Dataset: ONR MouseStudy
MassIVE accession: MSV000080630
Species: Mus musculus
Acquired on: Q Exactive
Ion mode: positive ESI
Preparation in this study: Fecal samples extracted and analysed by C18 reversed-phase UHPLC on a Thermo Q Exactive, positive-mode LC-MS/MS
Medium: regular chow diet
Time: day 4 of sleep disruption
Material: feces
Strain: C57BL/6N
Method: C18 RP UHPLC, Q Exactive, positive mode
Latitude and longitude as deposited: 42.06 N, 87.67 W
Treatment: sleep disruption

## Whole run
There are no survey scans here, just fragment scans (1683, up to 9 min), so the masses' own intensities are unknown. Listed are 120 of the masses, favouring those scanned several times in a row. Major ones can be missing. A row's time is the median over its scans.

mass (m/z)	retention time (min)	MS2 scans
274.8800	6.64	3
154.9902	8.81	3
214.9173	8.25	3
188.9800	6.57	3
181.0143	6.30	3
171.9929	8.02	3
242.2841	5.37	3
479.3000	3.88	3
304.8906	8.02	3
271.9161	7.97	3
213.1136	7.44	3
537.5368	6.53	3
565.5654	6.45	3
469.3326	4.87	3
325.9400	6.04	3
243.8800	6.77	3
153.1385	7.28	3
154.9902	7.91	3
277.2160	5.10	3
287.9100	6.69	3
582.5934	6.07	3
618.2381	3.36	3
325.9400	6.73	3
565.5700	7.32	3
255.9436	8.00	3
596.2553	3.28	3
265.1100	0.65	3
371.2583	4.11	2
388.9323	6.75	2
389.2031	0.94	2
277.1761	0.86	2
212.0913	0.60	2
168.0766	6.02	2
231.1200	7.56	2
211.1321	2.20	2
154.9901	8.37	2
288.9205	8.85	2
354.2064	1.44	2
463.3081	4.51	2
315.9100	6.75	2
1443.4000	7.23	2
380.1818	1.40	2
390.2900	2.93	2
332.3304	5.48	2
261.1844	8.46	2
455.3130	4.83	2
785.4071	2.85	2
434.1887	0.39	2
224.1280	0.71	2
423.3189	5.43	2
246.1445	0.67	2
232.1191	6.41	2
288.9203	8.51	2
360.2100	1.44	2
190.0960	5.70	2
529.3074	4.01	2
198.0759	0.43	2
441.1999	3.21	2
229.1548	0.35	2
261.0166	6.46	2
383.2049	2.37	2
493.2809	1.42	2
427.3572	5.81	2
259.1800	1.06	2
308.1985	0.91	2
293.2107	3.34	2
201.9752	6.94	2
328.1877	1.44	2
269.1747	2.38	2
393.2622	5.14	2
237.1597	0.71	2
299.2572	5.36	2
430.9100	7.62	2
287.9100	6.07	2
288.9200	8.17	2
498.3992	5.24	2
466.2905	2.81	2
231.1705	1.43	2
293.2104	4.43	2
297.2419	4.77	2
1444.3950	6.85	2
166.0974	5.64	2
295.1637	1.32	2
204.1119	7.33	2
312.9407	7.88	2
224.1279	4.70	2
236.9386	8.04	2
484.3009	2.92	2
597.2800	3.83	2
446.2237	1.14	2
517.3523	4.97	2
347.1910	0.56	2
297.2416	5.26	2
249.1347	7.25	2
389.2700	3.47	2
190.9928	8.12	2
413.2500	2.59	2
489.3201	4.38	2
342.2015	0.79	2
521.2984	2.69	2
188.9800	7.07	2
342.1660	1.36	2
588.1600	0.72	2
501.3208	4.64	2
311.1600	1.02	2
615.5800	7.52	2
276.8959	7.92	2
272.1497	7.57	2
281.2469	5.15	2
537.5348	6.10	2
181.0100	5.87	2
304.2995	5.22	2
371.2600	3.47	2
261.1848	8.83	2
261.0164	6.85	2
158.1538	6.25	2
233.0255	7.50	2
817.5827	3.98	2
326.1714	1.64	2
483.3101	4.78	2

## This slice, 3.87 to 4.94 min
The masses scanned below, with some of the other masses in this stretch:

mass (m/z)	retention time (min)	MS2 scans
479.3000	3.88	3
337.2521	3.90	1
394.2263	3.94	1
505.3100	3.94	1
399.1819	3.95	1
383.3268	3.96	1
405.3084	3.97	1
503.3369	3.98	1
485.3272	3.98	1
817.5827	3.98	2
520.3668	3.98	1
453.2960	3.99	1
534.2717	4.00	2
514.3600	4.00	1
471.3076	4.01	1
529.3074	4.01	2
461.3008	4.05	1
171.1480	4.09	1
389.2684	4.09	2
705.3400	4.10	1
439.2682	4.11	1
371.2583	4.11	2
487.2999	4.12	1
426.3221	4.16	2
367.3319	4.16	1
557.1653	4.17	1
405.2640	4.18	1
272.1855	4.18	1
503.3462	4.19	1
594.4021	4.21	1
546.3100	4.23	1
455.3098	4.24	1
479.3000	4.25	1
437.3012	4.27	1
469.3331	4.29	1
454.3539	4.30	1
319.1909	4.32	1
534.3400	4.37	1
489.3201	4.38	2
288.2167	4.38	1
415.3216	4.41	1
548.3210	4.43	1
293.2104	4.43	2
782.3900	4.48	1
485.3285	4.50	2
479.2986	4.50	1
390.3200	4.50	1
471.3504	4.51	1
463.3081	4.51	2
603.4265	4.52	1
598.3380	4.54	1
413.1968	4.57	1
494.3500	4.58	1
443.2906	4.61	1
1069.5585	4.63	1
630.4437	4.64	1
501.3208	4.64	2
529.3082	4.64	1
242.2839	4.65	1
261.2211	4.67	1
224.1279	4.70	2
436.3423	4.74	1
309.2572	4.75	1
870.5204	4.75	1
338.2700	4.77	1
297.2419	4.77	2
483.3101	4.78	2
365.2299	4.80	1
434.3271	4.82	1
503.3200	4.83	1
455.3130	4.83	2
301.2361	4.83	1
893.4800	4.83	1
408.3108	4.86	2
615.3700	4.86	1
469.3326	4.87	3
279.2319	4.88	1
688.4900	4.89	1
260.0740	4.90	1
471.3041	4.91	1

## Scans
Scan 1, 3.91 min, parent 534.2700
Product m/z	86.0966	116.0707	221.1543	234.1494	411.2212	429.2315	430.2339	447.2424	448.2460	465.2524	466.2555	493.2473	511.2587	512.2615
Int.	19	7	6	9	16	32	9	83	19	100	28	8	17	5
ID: Small ions: 116.0707 C5H10NO2+, 86.0966 C5H12N+.

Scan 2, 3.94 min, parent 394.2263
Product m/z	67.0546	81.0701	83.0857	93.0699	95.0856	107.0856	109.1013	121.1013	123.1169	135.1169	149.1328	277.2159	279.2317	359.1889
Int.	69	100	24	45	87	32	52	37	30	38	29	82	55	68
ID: Ion C18H36NO6S+, likely [M+NH4]+ of C18H32O6S; structure open. Class: Fatty Acyls.
Fragment ions:
- 359.1889 C18H31O5S+ (H2O + NH3 lost)
- 149.1328 C11H17+
- 135.1169 C10H15+
- 123.1169 C9H15+
- 121.1013 C9H13+
- 109.1013 C8H13+
- 107.0856 C8H11+
- 95.0856 C7H11+
- 93.0699 C7H9+
- 83.0857 C6H11+
- 81.0701 C6H9+
- 67.0546 C5H7+

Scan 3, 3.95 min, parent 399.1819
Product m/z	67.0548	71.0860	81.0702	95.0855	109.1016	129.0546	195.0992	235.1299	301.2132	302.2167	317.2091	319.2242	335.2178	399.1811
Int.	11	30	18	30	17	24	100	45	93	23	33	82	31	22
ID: Comes out with scan 2, and together they fit one molecule, C18H32O6S, as [M+NH4]+ there and [M+Na]+ here. So this ion is probably C18H32NaO6S+.
Fragment ions:
- 399.1811 precursor
- 335.2178 C18H32NaO4+ (O2S lost)
- 319.2242 C18H32NaO3+ (SO3 lost)
- 317.2091 C18H30NaO3+ (H2O3S lost)
- 301.2132 C18H30NaO2+ (H2O4S lost)
- 235.1299 C12H20NaO3+ (C6H12O3S lost)
- 195.0992 C9H16NaO3+
- 129.0546 C6H9O3+
- 109.1016 C8H13+
- 95.0855 C7H11+
- 81.0702 C6H9+
- 71.0860 C5H11+
- 67.0548 C5H7+

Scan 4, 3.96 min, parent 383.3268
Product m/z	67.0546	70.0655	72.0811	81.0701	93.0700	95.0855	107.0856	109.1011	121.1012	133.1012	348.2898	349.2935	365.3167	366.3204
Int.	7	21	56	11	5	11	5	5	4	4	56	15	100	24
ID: Ion C22H43N2O3+, likely [M+H]+ of C22H42N2O3; structure open.
Fragment ions:
- 365.3167 C22H41N2O2+ (H2O lost)
- 348.2898 C22H38NO2+ (H2O + NH3 lost)
- 133.1012 C10H13+
- 121.1012 C9H13+
- 109.1011 C8H13+
- 107.0856 C8H11+
- 95.0855 C7H11+
- 93.0700 C7H9+
- 81.0701 C6H9+
- 72.0811 C4H10N+
- 70.0655 C4H8N+
- 67.0546 C5H7+

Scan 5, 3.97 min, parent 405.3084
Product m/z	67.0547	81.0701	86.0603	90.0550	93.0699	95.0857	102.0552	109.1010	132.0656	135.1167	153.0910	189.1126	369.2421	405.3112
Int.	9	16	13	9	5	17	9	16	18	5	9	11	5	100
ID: Appears at about the same time as scan 4, and the two masses fit one molecule, C22H42N2O3, as [M+H]+ there and [M+Na]+ here. So this ion is probably C22H42N2NaO3+.
Fragment ions:
- 405.3112 precursor
- 153.0910 C9H13O2+
- 135.1167 C10H15+
- 132.0656 C5H10NO3+
- 109.1010 C8H13+
- 102.0552 C4H8NO2+
- 95.0857 C7H11+
- 93.0699 C7H9+
- 90.0550 C3H8NO2+
- 86.0603 C4H8NO+
- 81.0701 C6H9+
- 67.0547 C5H7+

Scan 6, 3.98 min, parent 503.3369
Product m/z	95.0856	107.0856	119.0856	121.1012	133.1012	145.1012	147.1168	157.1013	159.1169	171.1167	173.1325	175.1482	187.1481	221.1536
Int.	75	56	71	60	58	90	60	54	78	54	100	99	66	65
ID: Tentative: ilexgeninA (C30H46O6, [M+H]+), CC1CCC2(C(=O)O)CCC3(C)C(=CCC4C5(C)CCC(O)C(C)(C(=O)O)C5CCC43C)C2C1(C)O, or a close isomer. Belongs to Lipids and lipid-like molecules > Prenol lipids.
Fragment ions:
- 221.1536 C14H21O2+
- 187.1481 C14H19+
- 175.1482 C13H19+
- 173.1325 C13H17+
- 171.1167 C13H15+
- 159.1169 C12H15+
- 157.1013 C12H13+
- 147.1168 C11H15+
- 145.1012 C11H13+
- 133.1012 C10H13+
- 121.1012 C9H13+
- 119.0856 C9H11+
- 107.0856 C8H11+
- 95.0856 C7H11+

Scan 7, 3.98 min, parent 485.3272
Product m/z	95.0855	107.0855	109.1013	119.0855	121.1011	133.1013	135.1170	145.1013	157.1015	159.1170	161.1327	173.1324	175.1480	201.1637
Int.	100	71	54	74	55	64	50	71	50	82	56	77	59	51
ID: Elutes with scan 6, and together they fit one molecule, C30H46O6, as [M+H]+ there and [M+H-H2O]+ here. The ion is then C30H45O5+.
Fragment ions:
- 201.1637 C15H21+
- 175.1480 C13H19+
- 173.1324 C13H17+
- 161.1327 C12H17+
- 159.1170 C12H15+
- 157.1015 C12H13+
- 145.1013 C11H13+
- 135.1170 C10H15+
- 133.1013 C10H13+
- 121.1011 C9H13+
- 119.0855 C9H11+
- 109.1013 C8H13+
- 107.0855 C8H11+
- 95.0855 C7H11+

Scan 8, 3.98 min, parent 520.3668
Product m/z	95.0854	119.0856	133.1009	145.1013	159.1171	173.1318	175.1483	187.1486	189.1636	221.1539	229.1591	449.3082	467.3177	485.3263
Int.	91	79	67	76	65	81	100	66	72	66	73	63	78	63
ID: Elutes with scan 6, and the two masses fit one molecule, C30H46O6, as [M+H]+ there and [M+NH4]+ here. So this ion is probably C30H50NO6+.
Structure candidates for C30H46O6 [M+NH4]+, most likely first:
- ilexgeninA, CC1CCC2(C(=O)O)CCC3(C)C(=CCC4C5(C)CCC(O)C(C)(C(=O)O)C5CCC43C)C2C1(C)O, p=11%
- 1-Hydroxy-2-oxopomolic acid, CC1CCC2(C(=O)O)CCC3(C)C(=CCC4C5(C)C(O)C(=O)C(O)C(C)(C)C5CCC43C)C2C1(C)O, p=7%
- none of these, p=82%
Fragment ions:
- 485.3263 C30H45O5+ (H2O + NH3 lost)
- 467.3177 C30H43O4+ (2 H2O + NH3 lost)
- 449.3082 C30H41O3+
- 229.1591 C16H21O+
- 221.1539 C14H21O2+
- 189.1636 C14H21+
- 187.1486 C14H19+
- 175.1483 C13H19+
- 173.1318 C13H17+
- 159.1171 C12H15+
- 145.1013 C11H13+
- 133.1009 C10H13+
- 119.0856 C9H11+
- 95.0854 C7H11+

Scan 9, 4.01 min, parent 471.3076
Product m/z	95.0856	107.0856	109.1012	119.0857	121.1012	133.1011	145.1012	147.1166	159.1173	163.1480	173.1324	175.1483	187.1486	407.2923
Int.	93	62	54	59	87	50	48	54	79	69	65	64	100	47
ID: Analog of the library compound (CC1(C(=O)O)CCC2(C)CCC3(C)C(=C2C1)CC(=O)C1C2(C)CCC(=O)C(C)(C)C2CCC13C); mass difference +1.9793, +O -CH2. Formula C29H42O5, [M+H]+. The formula is firmer than the structure.
Fragment ions:
- 187.1486 C14H19+
- 175.1483 C13H19+
- 173.1324 C13H17+
- 163.1480 C12H19+
- 159.1173 C12H15+
- 147.1166 C11H15+
- 145.1012 C11H13+
- 133.1011 C10H13+
- 121.1012 C9H13+
- 119.0857 C9H11+
- 109.1012 C8H13+
- 107.0856 C8H11+
- 95.0856 C7H11+

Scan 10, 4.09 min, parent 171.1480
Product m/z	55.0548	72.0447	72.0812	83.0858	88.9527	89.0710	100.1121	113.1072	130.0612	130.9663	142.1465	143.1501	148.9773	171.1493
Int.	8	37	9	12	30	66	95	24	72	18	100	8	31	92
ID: Ion C9H19N2O+, likely [M+H]+ of C9H18N2O; structure open.
Structure candidates for C9H18N2O [M+H]+, most likely first:
- 2-amino-N-cyclohexylpropanamide, CC(N)C(=O)NC1CCCCC1, p=25%
- 1-Cyclohexyl-3-ethylurea, CCNC(=O)NC1CCCCC1, p=12%
- none of these, p=63%
Fragment ions:
- 171.1493 precursor
- 113.1072 C6H13N2+ (C3H6O lost)
- 100.1121 C6H14N+ (C3H5NO lost)
- 89.0710 C3H9N2O+ (C6H10 lost)
- 83.0858 C6H11+ (C3H8N2O lost)
- 72.0812 C4H10N+ (C5H9NO lost)
- 72.0447 C3H6NO+ (C6H13N lost)
- 55.0548 C4H7+ (C5H12N2O lost)

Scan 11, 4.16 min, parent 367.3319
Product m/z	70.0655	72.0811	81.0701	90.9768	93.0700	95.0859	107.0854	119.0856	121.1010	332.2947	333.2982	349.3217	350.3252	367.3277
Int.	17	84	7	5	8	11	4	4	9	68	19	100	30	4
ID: Ion formula C22H43N2O2+; adduct and structure open.
Fragment ions:
- 367.3277 precursor
- 349.3217 C22H41N2O+ (H2O lost)
- 332.2947 C22H38NO+ (H2O + NH3 lost)
- 121.1010 C9H13+
- 95.0859 C7H11+
- 93.0700 C7H9+
- 81.0701 C6H9+
- 72.0811 C4H10N+
- 70.0655 C4H8N+

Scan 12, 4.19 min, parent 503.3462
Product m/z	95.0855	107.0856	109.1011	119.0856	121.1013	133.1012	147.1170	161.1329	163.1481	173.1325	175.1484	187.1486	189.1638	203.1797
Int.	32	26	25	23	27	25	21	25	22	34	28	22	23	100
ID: Small ions: 173.1325 C13H17+, 163.1481 C12H19+, 161.1329 C12H17+, 147.1170 C11H15+, 133.1012 C10H13+, 121.1013 C9H13+, 119.0856 C9H11+, 109.1011 C8H13+, 107.0856 C8H11+, 95.0855 C7H11+. Ranked ion formulas (unconfirmed): C29H47N2O5+, score 0.13.

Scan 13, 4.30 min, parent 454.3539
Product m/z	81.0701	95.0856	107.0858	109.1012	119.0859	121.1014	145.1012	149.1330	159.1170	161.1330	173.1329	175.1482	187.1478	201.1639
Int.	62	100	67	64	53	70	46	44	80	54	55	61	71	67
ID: Ion formula probably C26H48NO5+.
Fragment ions:
- 201.1639 C15H21+
- 187.1478 C14H19+
- 175.1482 C13H19+
- 173.1329 C13H17+
- 161.1330 C12H17+
- 159.1170 C12H15+
- 149.1330 C11H17+
- 145.1012 C11H13+
- 121.1014 C9H13+
- 119.0859 C9H11+
- 109.1012 C8H13+
- 107.0858 C8H11+
- 95.0856 C7H11+
- 81.0701 C6H9+

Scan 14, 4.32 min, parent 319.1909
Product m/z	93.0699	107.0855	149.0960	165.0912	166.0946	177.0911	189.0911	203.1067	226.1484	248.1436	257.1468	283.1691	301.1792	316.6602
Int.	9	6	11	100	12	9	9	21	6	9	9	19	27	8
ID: Ion C19H27O4+, likely [M+H]+ of C19H26O4; structure open.
Structure candidates for C19H26O4 [M+H]+, most likely first:
- Cc1c(C)c2c(c(C)c1O)C=CC(C)(CCCC(C)C(=O)O)O2 (in silico), p=12%
- none of these, p=88%
Fragment ions:
- 301.1792 C19H25O3+ (H2O lost)
- 283.1691 C19H23O2+ (2 H2O lost)
- 203.1067 C13H15O2+ (C6H12O2 lost)
- 189.0911 C12H13O2+ (C7H14O2 lost)
- 177.0911 C11H13O2+ (C8H14O2 lost)
- 165.0912 C10H13O2+ (C9H14O2 lost)
- 149.0960 C10H13O+ (C9H14O3 lost)
- 107.0855 C8H11+
- 93.0699 C7H9+

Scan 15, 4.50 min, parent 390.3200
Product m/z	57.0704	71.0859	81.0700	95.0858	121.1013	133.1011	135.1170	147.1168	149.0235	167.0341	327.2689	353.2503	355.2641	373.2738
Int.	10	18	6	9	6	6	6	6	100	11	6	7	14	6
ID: Small ions: 147.1168 C11H15+, 135.1170 C10H15+, 133.1011 C10H13+, 121.1013 C9H13+, 95.0858 C7H11+, 81.0700 C6H9+, 71.0859 C5H11+, 57.0704 C4H9+.

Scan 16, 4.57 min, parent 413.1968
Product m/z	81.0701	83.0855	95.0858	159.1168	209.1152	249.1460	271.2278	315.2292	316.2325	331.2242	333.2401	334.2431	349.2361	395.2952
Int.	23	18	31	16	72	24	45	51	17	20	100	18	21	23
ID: Ion C19H34NaO6S+, likely [M+Na]+ of C19H34O6S; structure open.
Fragment ions:
- 349.2361 C19H34NaO4+ (O2S lost)
- 333.2401 C19H34NaO3+ (SO3 lost)
- 331.2242 C19H32NaO3+ (H2O3S lost)
- 315.2292 C19H32NaO2+ (H2O4S lost)
- 271.2278 C16H31O3+ (C3H3NaO3S lost)
- 249.1460 C13H22NaO3+ (C6H12O3S lost)
- 209.1152 C10H18NaO3+
- 159.1168 C12H15+
- 95.0858 C7H11+
- 83.0855 C6H11+
- 81.0701 C6H9+

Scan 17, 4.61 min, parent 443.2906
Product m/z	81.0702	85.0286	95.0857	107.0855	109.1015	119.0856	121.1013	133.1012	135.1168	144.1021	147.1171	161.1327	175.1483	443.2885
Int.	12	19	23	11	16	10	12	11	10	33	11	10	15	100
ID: Small ions: 161.1327 C12H17+, 147.1171 C11H15+, 135.1168 C10H15+, 133.1012 C10H13+, 121.1013 C9H13+, 119.0856 C9H11+, 109.1015 C8H13+, 107.0855 C8H11+, 95.0857 C7H11+, 85.0286 C4H5O2+, 81.0702 C6H9+. Ranked ion formulas (unconfirmed): C26H39N2O4+, score 0.32.

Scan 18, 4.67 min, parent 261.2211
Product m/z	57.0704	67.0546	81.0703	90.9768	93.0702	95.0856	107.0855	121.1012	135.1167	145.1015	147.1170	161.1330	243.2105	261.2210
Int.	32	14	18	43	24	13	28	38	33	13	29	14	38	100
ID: Ion formula C18H29O+; adduct and structure open.
Fragment ions:
- 261.2210 precursor
- 243.2105 C18H27+ (H2O lost)
- 161.1330 C12H17+ (C6H12O lost)
- 147.1170 C11H15+ (C7H14O lost)
- 145.1015 C11H13+ (C7H16O lost)
- 135.1167 C10H15+ (C8H14O lost)
- 121.1012 C9H13+ (C9H16O lost)
- 107.0855 C8H11+ (C10H18O lost)
- 95.0856 C7H11+ (C11H18O lost)
- 93.0702 C7H9+ (C11H20O lost)
- 81.0703 C6H9+ (C12H20O lost)
- 67.0546 C5H7+ (C13H22O lost)
- 57.0704 C4H9+

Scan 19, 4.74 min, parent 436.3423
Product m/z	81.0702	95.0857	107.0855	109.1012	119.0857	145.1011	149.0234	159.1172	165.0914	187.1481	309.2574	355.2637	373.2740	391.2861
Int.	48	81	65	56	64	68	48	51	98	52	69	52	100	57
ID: Ion formula C26H46NO4+; adduct and structure open. Class: Steroids and steroid derivatives.
Fragment ions:
- 391.2861 C24H39O4+ (C2H7N lost)
- 373.2740 C24H37O3+
- 355.2637 C24H35O2+
- 309.2574 C23H33+
- 187.1481 C14H19+
- 165.0914 C10H13O2+
- 159.1172 C12H15+
- 149.0234 C8H5O3+
- 145.1011 C11H13+
- 119.0857 C9H11+
- 109.1012 C8H13+
- 107.0855 C8H11+
- 95.0857 C7H11+
- 81.0702 C6H9+

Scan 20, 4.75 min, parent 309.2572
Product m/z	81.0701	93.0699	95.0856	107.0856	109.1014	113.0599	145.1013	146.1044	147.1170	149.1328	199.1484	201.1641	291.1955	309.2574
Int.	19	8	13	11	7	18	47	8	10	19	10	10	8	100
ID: Ion formula C23H33+; adduct and structure open. May be an in-source fragment.
Fragment ions:
- 309.2574 precursor
- 201.1641 C15H21+ (C8H12 lost)
- 199.1484 C15H19+ (C8H14 lost)
- 149.1328 C11H17+ (C12H16 lost)
- 147.1170 C11H15+ (C12H18 lost)
- 145.1013 C11H13+ (C12H20 lost)
- 109.1014 C8H13+
- 107.0856 C8H11+
- 95.0856 C7H11+
- 93.0699 C7H9+
- 81.0701 C6H9+

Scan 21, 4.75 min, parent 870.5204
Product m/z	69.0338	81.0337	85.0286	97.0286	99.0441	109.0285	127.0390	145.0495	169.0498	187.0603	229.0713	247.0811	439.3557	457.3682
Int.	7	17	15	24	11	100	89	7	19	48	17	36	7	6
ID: Ion C45H76NO15+, likely [M+NH4]+ of C45H72O15; structure open. Class: Prenol lipids.
Fragment ions:
- 457.3682 C30H49O3+
- 439.3557 C30H47O2+
- 247.0811 C10H15O7+
- 229.0713 C10H13O6+
- 187.0603 C8H11O5+
- 169.0498 C8H9O4+
- 145.0495 C6H9O4+
- 127.0390 C6H7O3+
- 109.0285 C6H5O2+
- 99.0441 C5H7O2+
- 97.0286 C5H5O2+
- 85.0286 C4H5O2+
- 81.0337 C5H5O+
- 69.0338 C4H5O+

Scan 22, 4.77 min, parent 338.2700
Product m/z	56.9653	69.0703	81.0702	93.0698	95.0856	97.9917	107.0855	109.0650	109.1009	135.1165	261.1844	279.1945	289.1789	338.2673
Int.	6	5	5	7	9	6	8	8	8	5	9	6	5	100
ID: Ion formula C20H36NO3+; adduct and structure open.
Fragment ions:
- 338.2673 precursor
- 279.1945 C17H27O3+ (C3H9N lost)
- 261.1844 C17H25O2+
- 135.1165 C10H15+
- 109.1009 C8H13+
- 109.0650 C7H9O+
- 107.0855 C8H11+
- 95.0856 C7H11+
- 93.0698 C7H9+
- 81.0702 C6H9+
- 69.0703 C5H9+

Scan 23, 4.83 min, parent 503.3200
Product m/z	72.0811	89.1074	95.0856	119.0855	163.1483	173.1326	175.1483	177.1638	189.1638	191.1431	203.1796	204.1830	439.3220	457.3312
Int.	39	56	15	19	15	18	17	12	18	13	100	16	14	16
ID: Small ions: 173.1326 C13H17+, 163.1483 C12H19+, 119.0855 C9H11+, 95.0856 C7H11+, 89.1074 C4H13N2+, 72.0811 C4H10N+.

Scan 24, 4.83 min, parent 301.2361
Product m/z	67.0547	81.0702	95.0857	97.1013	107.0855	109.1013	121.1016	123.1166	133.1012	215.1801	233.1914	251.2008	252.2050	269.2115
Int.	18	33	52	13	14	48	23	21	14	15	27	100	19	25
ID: Ion C17H33O4+, likely [M+H]+ of C17H32O4; structure open. Class: Fatty Acyls.
Structure candidates for C17H32O4 [M+H]+, most likely first:
- methyl 16-hydroxy-9-oxohexadecanoate, COC(=O)CCCCCCCC(=O)CCCCCCCO, p=49%
- methyl 16-hydroxy-8-oxohexadecanoate, COC(=O)CCCCCCC(=O)CCCCCCCCO, p=5%
- none of these, p=46%
Fragment ions:
- 269.2115 C16H29O3+ (CH4O lost)
- 251.2008 C16H27O2+
- 233.1914 C16H25O+
- 215.1801 C16H23+
- 133.1012 C10H13+
- 123.1166 C9H15+ (C8H18O4 lost)
- 121.1016 C9H13+
- 109.1013 C8H13+ (C9H20O4 lost)
- 107.0855 C8H11+
- 97.1013 C7H13+
- 95.0857 C7H11+
- 81.0702 C6H9+
- 67.0547 C5H7+

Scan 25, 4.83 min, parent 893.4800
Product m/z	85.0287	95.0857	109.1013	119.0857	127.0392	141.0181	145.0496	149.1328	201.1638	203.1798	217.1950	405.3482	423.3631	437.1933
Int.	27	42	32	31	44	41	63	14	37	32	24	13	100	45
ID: Small ions: 149.1328 C11H17+, 119.0857 C9H11+, 109.1013 C8H13+, 95.0857 C7H11+, 85.0287 C4H5O2+.

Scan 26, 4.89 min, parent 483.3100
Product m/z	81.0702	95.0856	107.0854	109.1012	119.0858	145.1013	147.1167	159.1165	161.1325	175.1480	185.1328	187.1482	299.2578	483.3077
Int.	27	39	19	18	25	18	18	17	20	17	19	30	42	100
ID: Ion formula C30H43O5+; adduct and structure open. Another ion of the same compound would help confirm this.
Fragment ions:
- 483.3077 precursor
- 299.2578 C18H35O3+ (C12H8O2 lost)
- 187.1482 C14H19+
- 185.1328 C14H17+
- 175.1480 C13H19+
- 161.1325 C12H17+
- 159.1165 C12H15+
- 147.1167 C11H15+
- 145.1013 C11H13+
- 119.0858 C9H11+
- 109.1012 C8H13+
- 107.0854 C8H11+
- 95.0856 C7H11+
- 81.0702 C6H9+

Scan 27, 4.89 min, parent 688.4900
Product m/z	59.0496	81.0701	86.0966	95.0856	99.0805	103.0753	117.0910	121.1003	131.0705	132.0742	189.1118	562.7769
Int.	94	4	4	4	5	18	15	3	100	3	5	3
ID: Ion C33H70NO13+, likely [M+NH4]+ of C33H66O13; structure open. Class: Organooxygen compounds.
Structure candidates for C33H66O13 [M+NH4]+, most likely first:
- CC(O)COC(C)COC(C)COC(C)COC(C)COC(C)COC(C)COC(C)COC(C)COC(C)COC(C)C(=O)O (in silico), p=10%
- CC(O)COC(C)COC(C)COC(C)COC(C)COC(C)COC(C)COC(C)COC(C)COC(C)COCCC(=O)O, p=8%
- none of these, p=82%
Fragment ions:
- 189.1118 C9H17O4+
- 131.0705 C6H11O3+
- 117.0910 C6H13O2+
- 103.0753 C5H11O2+
- 99.0805 C6H11O+
- 59.0496 C3H7O+

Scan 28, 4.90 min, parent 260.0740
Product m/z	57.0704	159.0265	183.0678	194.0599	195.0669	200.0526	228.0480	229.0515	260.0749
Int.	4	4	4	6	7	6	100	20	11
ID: Ion C14H14NO2S+, likely [M+H]+ of C14H13NO2S; structure open.
Structure candidates for C14H13NO2S [M+H]+, most likely first:
- COC(=O)C1=CSC(C)c2c1[nH]c1ccccc21, p=12%
- none of these, p=88%
Fragment ions:
- 260.0749 precursor
- 228.0480 C13H10NOS+ (CH4O lost)
- 200.0526 C12H10NS+ (C2H4O2 lost)
- 194.0599 C13H8NO+
- 57.0704 C4H9+

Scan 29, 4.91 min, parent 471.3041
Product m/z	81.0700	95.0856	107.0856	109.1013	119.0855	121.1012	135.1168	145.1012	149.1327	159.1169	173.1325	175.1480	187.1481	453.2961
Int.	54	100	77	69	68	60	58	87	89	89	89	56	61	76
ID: Small ions: 173.1325 C13H17+, 159.1169 C12H15+, 149.1327 C11H17+, 145.1012 C11H13+, 135.1168 C10H15+, 121.1012 C9H13+, 119.0855 C9H11+, 109.1013 C8H13+, 107.0856 C8H11+, 95.0856 C7H11+, 81.0700 C6H9+. Ranked ion formulas (unconfirmed): C24H43N2O7+, score 0.24.

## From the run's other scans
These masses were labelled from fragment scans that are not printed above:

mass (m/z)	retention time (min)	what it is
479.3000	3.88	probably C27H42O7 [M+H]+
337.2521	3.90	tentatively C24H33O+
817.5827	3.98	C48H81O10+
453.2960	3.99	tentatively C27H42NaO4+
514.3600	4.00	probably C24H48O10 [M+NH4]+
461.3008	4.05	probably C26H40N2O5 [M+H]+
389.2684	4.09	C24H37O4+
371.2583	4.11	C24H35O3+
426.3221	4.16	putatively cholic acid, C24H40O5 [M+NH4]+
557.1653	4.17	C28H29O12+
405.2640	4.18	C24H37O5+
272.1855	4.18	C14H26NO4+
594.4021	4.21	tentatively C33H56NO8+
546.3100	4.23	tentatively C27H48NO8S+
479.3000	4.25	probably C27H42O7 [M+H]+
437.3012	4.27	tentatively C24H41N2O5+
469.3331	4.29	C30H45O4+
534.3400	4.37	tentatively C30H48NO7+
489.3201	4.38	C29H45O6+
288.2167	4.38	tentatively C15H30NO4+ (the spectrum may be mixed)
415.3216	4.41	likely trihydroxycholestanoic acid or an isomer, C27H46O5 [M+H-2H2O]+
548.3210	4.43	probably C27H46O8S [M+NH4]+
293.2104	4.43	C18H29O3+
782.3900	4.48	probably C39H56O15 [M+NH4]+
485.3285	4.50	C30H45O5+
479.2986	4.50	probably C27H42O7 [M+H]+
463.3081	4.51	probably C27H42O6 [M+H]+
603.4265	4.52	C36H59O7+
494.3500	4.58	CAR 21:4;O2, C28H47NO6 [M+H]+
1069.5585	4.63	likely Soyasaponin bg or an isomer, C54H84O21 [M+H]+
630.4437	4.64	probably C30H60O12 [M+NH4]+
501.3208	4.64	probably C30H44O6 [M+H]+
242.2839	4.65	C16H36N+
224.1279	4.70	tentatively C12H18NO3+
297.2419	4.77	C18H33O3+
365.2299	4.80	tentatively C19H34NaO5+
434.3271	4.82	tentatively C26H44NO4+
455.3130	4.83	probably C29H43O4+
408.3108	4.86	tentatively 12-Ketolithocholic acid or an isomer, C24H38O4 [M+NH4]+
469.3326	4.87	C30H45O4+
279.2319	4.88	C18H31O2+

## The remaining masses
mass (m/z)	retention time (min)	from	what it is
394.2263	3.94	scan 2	probably C18H32O6S [M+NH4]+
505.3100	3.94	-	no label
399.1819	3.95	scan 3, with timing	probably [M+Na]+ of the molecule that gives 394.2263 (C18H32O6S)
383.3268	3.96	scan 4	probably C22H42N2O3 [M+H]+
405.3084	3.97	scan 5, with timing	probably [M+Na]+ of the molecule that gives 383.3268 (C22H42N2O3)
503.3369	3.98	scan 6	tentatively ilexgeninA or an isomer, C30H46O6 [M+H]+
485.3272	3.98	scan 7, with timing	probably [M+H-H2O]+ of the molecule that gives 503.3369 (tentatively ilexgeninA or an isomer)
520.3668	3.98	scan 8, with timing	probably [M+NH4]+ of the molecule that gives 503.3369 (tentatively ilexgeninA or an isomer)
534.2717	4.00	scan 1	no label
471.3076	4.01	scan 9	probably C29H42O5 [M+H]+
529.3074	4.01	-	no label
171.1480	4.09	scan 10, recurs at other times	probably C9H18N2O [M+H]+ (perhaps background, or a peak's tail)
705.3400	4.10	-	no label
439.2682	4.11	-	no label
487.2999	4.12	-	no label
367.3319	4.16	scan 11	C22H43N2O2+
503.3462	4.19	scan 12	no label
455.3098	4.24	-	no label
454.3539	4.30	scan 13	tentatively C26H48NO5+
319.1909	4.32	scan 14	probably C19H26O4 [M+H]+
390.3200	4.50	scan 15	no label
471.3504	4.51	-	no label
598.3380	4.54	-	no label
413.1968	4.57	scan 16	probably C19H34O6S [M+Na]+
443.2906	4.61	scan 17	no label
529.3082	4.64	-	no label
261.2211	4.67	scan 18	C18H29O+
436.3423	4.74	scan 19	C26H46NO4+
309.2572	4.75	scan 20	probably C23H33+
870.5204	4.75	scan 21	probably C45H72O15 [M+NH4]+
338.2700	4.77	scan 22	C20H36NO3+
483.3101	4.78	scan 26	probably C30H43O5+
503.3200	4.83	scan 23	no label
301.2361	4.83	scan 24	probably C17H32O4 [M+H]+
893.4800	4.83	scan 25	no label
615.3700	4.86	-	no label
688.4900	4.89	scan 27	probably C33H66O13 [M+NH4]+
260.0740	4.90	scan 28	probably C14H13NO2S [M+H]+
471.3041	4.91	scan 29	no label

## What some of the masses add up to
- At 3.94 min, 2 masses probably come from one molecule, C18H32O6S: 394.2263 [M+NH4]+ and 399.1819 [M+Na]+.
- At 3.96 min, 2 masses probably come from one molecule, C22H42N2O3: 383.3268 [M+H]+ and 405.3084 [M+Na]+.
- At 3.98 min, 3 masses probably come from one molecule, tentatively ilexgeninA or an isomer (C30H46O6): 503.3369 [M+H]+, 520.3668 [M+NH4]+ and 485.3272 [M+H-H2O]+.